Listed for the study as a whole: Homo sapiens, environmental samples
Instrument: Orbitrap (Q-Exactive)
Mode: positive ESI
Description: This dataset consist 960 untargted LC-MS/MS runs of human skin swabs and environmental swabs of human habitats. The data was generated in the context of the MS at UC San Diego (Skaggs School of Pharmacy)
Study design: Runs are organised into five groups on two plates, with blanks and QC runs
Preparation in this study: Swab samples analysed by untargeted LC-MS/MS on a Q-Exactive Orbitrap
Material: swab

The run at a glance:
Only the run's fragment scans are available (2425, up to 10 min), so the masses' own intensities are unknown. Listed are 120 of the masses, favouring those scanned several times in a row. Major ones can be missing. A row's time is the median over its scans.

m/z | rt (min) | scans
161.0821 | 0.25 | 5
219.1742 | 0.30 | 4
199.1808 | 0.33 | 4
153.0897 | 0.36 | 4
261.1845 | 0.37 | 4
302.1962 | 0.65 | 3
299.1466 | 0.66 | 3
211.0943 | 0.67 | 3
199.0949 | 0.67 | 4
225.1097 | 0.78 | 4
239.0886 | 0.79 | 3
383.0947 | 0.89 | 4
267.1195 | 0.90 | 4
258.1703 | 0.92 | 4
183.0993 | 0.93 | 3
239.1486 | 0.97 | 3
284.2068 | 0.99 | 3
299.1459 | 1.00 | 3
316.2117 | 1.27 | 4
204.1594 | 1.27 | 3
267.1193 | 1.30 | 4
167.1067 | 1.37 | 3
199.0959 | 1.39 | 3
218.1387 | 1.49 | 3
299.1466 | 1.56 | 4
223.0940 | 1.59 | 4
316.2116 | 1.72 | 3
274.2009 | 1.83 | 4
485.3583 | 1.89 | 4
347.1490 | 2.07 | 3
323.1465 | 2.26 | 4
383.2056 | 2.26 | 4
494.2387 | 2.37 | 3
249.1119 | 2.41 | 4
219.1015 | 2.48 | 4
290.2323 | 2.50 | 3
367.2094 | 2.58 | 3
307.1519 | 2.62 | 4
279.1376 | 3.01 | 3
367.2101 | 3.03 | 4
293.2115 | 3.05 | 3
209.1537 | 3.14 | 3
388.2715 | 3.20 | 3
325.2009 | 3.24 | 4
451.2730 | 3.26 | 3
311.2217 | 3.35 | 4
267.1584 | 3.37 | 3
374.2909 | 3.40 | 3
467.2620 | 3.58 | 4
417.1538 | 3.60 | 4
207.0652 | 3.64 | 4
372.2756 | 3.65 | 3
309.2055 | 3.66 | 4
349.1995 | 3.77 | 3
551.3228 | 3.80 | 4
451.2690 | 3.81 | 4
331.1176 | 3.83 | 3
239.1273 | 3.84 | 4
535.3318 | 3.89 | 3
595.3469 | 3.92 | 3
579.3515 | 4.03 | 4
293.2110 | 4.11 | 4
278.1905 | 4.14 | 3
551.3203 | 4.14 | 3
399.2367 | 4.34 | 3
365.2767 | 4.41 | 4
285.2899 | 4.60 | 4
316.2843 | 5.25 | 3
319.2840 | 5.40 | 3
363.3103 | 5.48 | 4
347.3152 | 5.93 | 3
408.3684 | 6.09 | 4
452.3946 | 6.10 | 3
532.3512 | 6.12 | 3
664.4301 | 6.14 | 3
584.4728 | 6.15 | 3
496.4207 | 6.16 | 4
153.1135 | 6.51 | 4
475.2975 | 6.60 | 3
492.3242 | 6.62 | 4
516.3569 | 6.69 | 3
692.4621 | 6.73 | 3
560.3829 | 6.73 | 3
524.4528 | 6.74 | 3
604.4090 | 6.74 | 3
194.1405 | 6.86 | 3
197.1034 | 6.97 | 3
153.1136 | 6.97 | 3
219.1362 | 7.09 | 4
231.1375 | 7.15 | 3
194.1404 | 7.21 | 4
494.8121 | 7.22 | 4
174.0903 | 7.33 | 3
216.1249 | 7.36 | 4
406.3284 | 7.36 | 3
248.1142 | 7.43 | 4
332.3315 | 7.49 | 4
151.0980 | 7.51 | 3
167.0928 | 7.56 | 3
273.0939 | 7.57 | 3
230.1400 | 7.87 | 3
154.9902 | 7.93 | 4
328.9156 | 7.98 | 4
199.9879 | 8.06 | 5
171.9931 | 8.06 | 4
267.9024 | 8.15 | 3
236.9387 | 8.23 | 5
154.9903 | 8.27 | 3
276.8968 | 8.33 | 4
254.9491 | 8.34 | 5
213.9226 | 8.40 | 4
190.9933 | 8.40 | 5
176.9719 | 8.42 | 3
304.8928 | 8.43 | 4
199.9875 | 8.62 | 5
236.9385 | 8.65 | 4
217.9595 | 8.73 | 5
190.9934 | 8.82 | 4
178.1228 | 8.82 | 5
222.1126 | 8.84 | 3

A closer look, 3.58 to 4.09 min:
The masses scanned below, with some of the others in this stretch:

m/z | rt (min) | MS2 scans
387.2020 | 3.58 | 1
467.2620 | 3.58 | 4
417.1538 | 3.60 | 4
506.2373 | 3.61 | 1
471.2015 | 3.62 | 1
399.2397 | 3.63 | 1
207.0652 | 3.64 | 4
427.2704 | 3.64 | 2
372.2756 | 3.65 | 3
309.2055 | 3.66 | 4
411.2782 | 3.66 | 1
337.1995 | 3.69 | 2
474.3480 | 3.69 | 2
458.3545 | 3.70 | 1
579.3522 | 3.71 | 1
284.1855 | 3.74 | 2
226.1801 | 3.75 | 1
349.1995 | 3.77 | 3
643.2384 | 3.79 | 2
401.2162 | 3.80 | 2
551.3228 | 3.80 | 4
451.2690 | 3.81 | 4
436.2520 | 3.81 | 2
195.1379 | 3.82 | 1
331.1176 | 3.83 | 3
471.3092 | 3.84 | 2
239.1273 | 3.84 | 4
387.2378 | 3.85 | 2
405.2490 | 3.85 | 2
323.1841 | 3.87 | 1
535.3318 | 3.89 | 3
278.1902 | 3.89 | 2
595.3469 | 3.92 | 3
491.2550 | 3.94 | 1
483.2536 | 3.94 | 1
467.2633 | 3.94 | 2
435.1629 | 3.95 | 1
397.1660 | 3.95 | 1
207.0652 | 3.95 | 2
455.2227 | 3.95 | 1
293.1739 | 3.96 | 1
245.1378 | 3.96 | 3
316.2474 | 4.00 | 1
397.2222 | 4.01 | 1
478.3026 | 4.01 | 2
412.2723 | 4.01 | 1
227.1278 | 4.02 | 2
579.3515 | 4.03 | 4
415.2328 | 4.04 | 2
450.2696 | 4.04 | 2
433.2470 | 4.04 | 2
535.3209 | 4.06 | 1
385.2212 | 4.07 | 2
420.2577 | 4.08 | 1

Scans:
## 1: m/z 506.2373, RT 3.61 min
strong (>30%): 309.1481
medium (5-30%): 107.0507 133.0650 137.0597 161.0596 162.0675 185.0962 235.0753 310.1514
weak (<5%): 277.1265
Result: C26H36NO9+; most likely C26H32O9 as [M+NH4]+. No structure assigned.
Peaks:
- 309.1481 C20H21O3+
- 235.0753 C16H11O2+
- 185.0962 C13H13O+
- 161.0596 C10H9O2+
- 137.0597 C8H9O2+
- 133.0650 C9H9O+

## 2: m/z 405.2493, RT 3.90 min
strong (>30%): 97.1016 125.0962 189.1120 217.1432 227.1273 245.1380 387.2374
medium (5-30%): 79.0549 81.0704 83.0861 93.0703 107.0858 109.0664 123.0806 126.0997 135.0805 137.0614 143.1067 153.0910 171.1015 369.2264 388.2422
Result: Best ion formula, uncertain: C20H37O8+.
Peaks:
- 387.2374 C20H35O7+ (loss of H2O)
- 369.2264 C20H33O6+ (loss of 2 H2O)
- 245.1380 C12H21O5+
- 227.1273 C12H19O4+
- 217.1432 C11H21O4+
- 189.1120 C9H17O4+
- 171.1015 C9H15O3+
- 153.0910 C9H13O2+
- 143.1067 C8H15O2+
- 135.0805 C9H11O+
- 125.0962 C8H13O+
- 123.0806 C8H11O+
- 107.0858 C8H11+
- 97.1016 C7H13+
- 93.0703 C7H9+
- 83.0861 C6H11+
- 81.0704 C6H9+
- 79.0549 C6H7+

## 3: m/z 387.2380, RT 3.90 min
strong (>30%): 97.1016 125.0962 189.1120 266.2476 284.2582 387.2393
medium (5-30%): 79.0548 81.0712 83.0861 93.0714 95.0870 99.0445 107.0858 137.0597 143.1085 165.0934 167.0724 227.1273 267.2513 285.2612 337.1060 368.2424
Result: The ion is C20H35O7+. This scan alone may not settle the call.
Peaks:
- 387.2393 C20H35O7+ precursor
- 227.1273 C12H19O4+
- 189.1120 C9H17O4+
- 137.0597 C8H9O2+
- 125.0962 C8H13O+
- 107.0858 C8H11+
- 99.0445 C5H7O2+
- 97.1016 C7H13+
- 83.0861 C6H11+
- 79.0548 C6H7+

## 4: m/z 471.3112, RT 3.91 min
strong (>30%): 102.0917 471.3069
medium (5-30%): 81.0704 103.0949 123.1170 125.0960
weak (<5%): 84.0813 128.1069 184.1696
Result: Fragments with one fitting formula: 125.0960 C8H13O+, 123.1170 C9H15+, 102.0917 C5H12NO+, 81.0704 C6H9+. No confident formula. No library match.

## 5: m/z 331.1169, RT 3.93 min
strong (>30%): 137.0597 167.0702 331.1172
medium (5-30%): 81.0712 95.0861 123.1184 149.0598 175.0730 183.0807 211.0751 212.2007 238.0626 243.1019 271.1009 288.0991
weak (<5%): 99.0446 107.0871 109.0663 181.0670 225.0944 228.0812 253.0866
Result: C18H19O6+; most likely C18H18O6 as [M+H]+. No structure assigned.
Peaks:
- 331.1172 C18H19O6+ precursor
- 288.0991 C16H16O5+•
- 253.0866 C16H13O3+ (loss of C2H6O3)
- 243.1019 C15H15O3+ (loss of C3H4O3)
- 238.0626 C15H10O3+•
- 211.0751 C14H11O2+
- 183.0807 C13H11O+
- 167.0702 C9H11O3+
- 149.0598 C9H9O2+
- 137.0597 C8H9O2+
- 99.0446 C5H7O2+
- 95.0861 C7H11+

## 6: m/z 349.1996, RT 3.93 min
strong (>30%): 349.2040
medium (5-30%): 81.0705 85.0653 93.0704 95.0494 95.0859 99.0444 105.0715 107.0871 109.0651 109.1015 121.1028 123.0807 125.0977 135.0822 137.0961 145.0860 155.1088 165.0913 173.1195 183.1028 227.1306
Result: Fragments with one fitting formula: 165.0913 C10H13O2+, 145.0860 C7H13O3+, 137.0961 C9H13O+, 123.0807 C8H11O+, 109.1015 C8H13+, 109.0651 C7H9O+, 99.0444 C5H7O2+, 95.0859 C7H11+, 95.0494 C6H7O+, 93.0704 C7H9+, 85.0653 C5H9O+, 81.0705 C6H9+. No confident formula. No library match.

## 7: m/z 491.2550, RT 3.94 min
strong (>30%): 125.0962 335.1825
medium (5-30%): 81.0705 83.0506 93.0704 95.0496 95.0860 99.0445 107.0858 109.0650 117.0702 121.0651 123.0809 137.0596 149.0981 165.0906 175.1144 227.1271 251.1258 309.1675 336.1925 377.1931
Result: Fragments with one fitting formula: 125.0962 C8H13O+, 123.0809 C8H11O+, 121.0651 C8H9O+, 117.0702 C9H9+, 109.0650 C7H9O+, 107.0858 C8H11+, 99.0445 C5H7O2+, 95.0860 C7H11+, 95.0496 C6H7O+, 93.0704 C7H9+, 81.0705 C6H9+. No confident formula. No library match.

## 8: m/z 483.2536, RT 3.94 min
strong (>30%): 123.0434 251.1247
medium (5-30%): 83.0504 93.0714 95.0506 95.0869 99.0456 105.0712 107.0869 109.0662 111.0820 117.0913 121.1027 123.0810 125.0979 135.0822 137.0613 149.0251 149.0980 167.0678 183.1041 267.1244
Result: Fragments with one fitting formula: 123.0810 C8H11O+, 117.0913 C6H13O2+. No confident formula. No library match.

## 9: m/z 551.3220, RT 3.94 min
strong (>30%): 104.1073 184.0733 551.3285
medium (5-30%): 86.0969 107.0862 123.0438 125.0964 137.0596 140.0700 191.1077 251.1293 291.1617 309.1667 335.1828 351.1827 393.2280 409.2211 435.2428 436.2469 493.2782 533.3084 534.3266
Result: Fragments with one fitting formula: 125.0964 C8H13O+, 123.0438 C7H7O2+, 107.0862 C8H11+, 104.1073 C5H14NO+, 86.0969 C5H12N+. Commonly read as 104.1073 (choline), though other structures fit. No confident formula. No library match.

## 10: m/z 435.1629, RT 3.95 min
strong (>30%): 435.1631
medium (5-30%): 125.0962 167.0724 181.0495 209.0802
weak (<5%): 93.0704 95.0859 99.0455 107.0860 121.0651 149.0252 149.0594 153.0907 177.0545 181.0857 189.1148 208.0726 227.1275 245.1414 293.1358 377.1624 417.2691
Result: Best ion formula, uncertain: C22H27O9+. This ion alone may not settle the call.

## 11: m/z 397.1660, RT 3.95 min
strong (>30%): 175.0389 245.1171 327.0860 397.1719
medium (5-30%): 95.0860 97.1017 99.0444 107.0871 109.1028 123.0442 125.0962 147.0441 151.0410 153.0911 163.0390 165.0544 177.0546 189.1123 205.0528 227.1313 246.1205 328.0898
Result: Best ion formula, uncertain: C23H25O6+.
Peaks:
- 327.0860 C18H15O6+ (loss of C5H10)
- 245.1171 C15H17O3+
- 189.1123 C9H17O4+
- 177.0546 C10H9O3+
- 175.0389 C10H7O3+
- 165.0544 C9H9O3+
- 163.0390 C9H7O3+
- 153.0911 C9H13O2+
- 147.0441 C9H7O2+
- 125.0962 C8H13O+
- 123.0442 C7H7O2+
- 99.0444 C5H7O2+
- 97.1017 C7H13+
- 95.0860 C7H11+

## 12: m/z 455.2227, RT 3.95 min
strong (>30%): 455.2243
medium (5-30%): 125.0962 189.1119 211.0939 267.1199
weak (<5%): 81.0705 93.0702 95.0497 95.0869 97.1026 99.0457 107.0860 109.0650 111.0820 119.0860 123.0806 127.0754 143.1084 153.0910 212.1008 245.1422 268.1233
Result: Best ion formula, uncertain: C21H36NaO9+.
Peaks:
- 455.2243 C21H36NaO9+ precursor
- 267.1199 C12H20NaO5+
- 211.0939 C9H16NaO4+
- 189.1119 C9H17O4+
- 153.0910 C9H13O2+
- 127.0754 C7H11O2+
- 125.0962 C8H13O+
- 123.0806 C8H11O+
- 119.0860 C9H11+
- 109.0650 C7H9O+
- 107.0860 C8H11+
- 95.0497 C6H7O+
- 93.0702 C7H9+
- 81.0705 C6H9+

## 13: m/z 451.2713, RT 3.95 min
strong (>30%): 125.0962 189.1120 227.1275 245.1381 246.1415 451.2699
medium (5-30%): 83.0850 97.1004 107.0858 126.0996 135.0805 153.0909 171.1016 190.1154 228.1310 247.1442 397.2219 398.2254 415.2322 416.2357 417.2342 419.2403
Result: Best ion formula, uncertain: C21H40NO9+.

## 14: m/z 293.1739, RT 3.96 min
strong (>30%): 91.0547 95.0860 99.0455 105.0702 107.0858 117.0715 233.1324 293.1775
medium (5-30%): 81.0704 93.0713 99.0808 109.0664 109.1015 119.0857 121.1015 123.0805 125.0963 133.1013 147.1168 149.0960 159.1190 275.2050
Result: Neutral losses: C6H10O4 to 147.1168. Fragments with one fitting formula: 149.0960 C10H13O+, 147.1168 C11H15+, 133.1013 C10H13+, 125.0963 C8H13O+, 123.0805 C8H11O+, 121.1015 C9H13+, 119.0857 C9H11+, 109.1015 C8H13+, 107.0858 C8H11+, 105.0702 C8H9+, 99.0808 C6H11O+, 95.0860 C7H11+, 91.0547 C7H7+, 81.0704 C6H9+. Commonly read as 91.0547 (benzyl or tropylium), though other structures fit. No confident formula. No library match.

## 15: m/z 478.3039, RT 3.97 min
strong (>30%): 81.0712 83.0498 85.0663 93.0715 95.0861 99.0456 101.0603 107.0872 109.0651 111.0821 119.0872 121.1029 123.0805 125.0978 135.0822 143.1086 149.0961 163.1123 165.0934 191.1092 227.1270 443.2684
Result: Neutral losses: H2O + NH3 to 443.2684. Fragments with one fitting formula: 163.1123 C11H15O+, 149.0961 C10H13O+, 123.0805 C8H11O+, 109.0651 C7H9O+, 101.0603 C5H9O2+, 95.0861 C7H11+, 83.0498 C5H7O+. No confident formula. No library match.

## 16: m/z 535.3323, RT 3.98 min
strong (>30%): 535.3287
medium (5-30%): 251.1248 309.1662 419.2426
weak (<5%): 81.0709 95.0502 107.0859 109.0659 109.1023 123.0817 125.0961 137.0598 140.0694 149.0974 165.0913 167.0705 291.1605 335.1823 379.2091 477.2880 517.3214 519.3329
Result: Neutral losses: H2O to 517.3214. Fragments with one fitting formula: 167.0705 C9H11O3+, 165.0913 C10H13O2+, 125.0961 C8H13O+, 107.0859 C8H11+. No confident formula. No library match.

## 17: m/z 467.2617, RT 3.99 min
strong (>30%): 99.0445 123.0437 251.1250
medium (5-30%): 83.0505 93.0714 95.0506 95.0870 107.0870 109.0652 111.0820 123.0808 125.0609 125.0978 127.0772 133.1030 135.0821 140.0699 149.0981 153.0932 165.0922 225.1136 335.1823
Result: Fragments with one fitting formula: 123.0808 C8H11O+, 109.0652 C7H9O+, 99.0445 C5H7O2+. No confident formula. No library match.

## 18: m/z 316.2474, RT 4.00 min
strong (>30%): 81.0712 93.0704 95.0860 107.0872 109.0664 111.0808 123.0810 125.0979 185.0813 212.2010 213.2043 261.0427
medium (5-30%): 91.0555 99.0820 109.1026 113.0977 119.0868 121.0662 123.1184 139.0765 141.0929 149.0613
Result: The ion is C17H34NO4+. This scan alone may not settle the call.

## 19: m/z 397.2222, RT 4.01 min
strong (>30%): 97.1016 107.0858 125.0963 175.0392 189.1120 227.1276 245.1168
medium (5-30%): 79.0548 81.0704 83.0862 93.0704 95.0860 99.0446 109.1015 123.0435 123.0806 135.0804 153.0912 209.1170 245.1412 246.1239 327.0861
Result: Candidate ion formulas, none certain: C21H33O7+, score 0.64. The first would be C21H32O7 as [M+H]+. Assuming C21H33O7+: fragments: 227.1276 C12H19O4+, 209.1170 C12H17O3+, 189.1120 C9H17O4+, 175.0392 C10H7O3+, 153.0912 C9H13O2+, 135.0804 C9H11O+, 125.0963 C8H13O+, 123.0806 C8H11O+, 123.0435 C7H7O2+, 109.1015 C8H13+, 107.0858 C8H11+, 99.0446 C5H7O2+, 97.1016 C7H13+, 95.0860 C7H11+, 93.0704 C7H9+, 83.0862 C6H11+, 81.0704 C6H9+, 79.0548 C6H7+. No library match.

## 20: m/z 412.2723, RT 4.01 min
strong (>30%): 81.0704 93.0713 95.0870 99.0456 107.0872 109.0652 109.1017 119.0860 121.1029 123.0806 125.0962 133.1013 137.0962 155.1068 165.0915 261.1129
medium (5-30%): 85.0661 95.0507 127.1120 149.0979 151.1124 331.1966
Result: Fragments with one fitting formula: 165.0915 C10H13O2+, 155.1068 C9H15O2+, 151.1124 C10H15O+, 137.0962 C9H13O+, 133.1013 C10H13+, 127.1120 C8H15O+, 125.0962 C8H13O+, 123.0806 C8H11O+, 119.0860 C9H11+, 109.1017 C8H13+, 109.0652 C7H9O+, 81.0704 C6H9+. No confident formula. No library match.

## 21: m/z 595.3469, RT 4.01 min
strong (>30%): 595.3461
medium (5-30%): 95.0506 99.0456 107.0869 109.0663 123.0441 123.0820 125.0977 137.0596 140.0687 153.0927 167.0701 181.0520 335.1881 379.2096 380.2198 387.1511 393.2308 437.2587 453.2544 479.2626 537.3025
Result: Best ion formula, uncertain: C30H52NaO10+. This scan alone may not settle the call.

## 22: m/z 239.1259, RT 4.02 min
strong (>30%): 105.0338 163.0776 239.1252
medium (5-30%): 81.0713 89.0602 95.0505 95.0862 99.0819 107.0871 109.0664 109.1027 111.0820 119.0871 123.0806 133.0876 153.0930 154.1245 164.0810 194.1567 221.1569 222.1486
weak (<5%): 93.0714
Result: The ion is C11H20NaO4+. This ion alone may not settle the call.

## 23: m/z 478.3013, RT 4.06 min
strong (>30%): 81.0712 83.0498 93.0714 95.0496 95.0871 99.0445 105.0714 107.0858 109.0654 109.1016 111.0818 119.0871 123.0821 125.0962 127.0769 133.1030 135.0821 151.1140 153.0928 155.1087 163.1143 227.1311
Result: The ion is C23H44NO9+. This scan alone may not settle the call.

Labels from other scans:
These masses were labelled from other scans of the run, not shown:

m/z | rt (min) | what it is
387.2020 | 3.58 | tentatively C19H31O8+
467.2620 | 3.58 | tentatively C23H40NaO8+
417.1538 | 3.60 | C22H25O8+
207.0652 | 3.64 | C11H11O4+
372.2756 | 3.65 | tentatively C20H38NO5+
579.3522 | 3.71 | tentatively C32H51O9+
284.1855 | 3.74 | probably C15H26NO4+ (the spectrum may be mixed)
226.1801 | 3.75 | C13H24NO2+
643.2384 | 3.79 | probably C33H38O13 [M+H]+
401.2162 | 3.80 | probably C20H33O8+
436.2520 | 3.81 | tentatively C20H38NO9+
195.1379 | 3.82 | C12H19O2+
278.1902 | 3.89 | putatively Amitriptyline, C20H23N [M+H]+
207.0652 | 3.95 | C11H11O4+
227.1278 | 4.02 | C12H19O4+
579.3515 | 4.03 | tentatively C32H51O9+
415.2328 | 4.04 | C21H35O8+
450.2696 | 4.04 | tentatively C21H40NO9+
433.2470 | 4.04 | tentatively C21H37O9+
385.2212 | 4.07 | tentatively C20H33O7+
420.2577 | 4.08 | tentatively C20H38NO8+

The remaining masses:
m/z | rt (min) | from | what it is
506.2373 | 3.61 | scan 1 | probably C26H32O9 [M+NH4]+
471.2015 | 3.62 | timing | probably [M+H-H2O]+ of the molecule that gives 506.2373 (C26H32O9)
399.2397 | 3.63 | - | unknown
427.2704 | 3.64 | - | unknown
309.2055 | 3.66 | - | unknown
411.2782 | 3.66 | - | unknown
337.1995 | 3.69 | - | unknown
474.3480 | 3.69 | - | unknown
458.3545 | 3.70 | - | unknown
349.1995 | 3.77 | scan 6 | unknown
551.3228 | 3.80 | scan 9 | unknown
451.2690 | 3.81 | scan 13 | perhaps an isotope peak of C21H40NO9+
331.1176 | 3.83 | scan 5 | probably C18H18O6 [M+H]+
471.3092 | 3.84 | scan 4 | unknown
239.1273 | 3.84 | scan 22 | probably C11H20NaO4+
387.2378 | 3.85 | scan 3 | probably C20H35O7+
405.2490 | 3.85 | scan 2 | tentatively C20H37O8+
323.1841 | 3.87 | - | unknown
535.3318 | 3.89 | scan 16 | unknown
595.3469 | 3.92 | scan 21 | tentatively C30H52NaO10+
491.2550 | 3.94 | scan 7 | unknown
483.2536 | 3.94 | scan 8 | unknown
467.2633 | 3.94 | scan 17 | unknown
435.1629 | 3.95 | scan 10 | tentatively C22H27O9+
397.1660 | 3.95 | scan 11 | tentatively C23H25O6+
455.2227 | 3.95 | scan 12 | tentatively C21H36NaO9+
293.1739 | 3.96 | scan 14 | unknown
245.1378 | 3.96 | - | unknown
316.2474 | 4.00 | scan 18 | probably C17H34NO4+
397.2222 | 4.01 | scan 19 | unknown
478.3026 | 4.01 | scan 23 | probably C23H44NO9+
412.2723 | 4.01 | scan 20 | unknown
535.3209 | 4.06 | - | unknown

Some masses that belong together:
- At 3.61 min, 2 masses probably come from one molecule, C26H32O9: 506.2373 [M+NH4]+ and 471.2015 [M+H-H2O]+.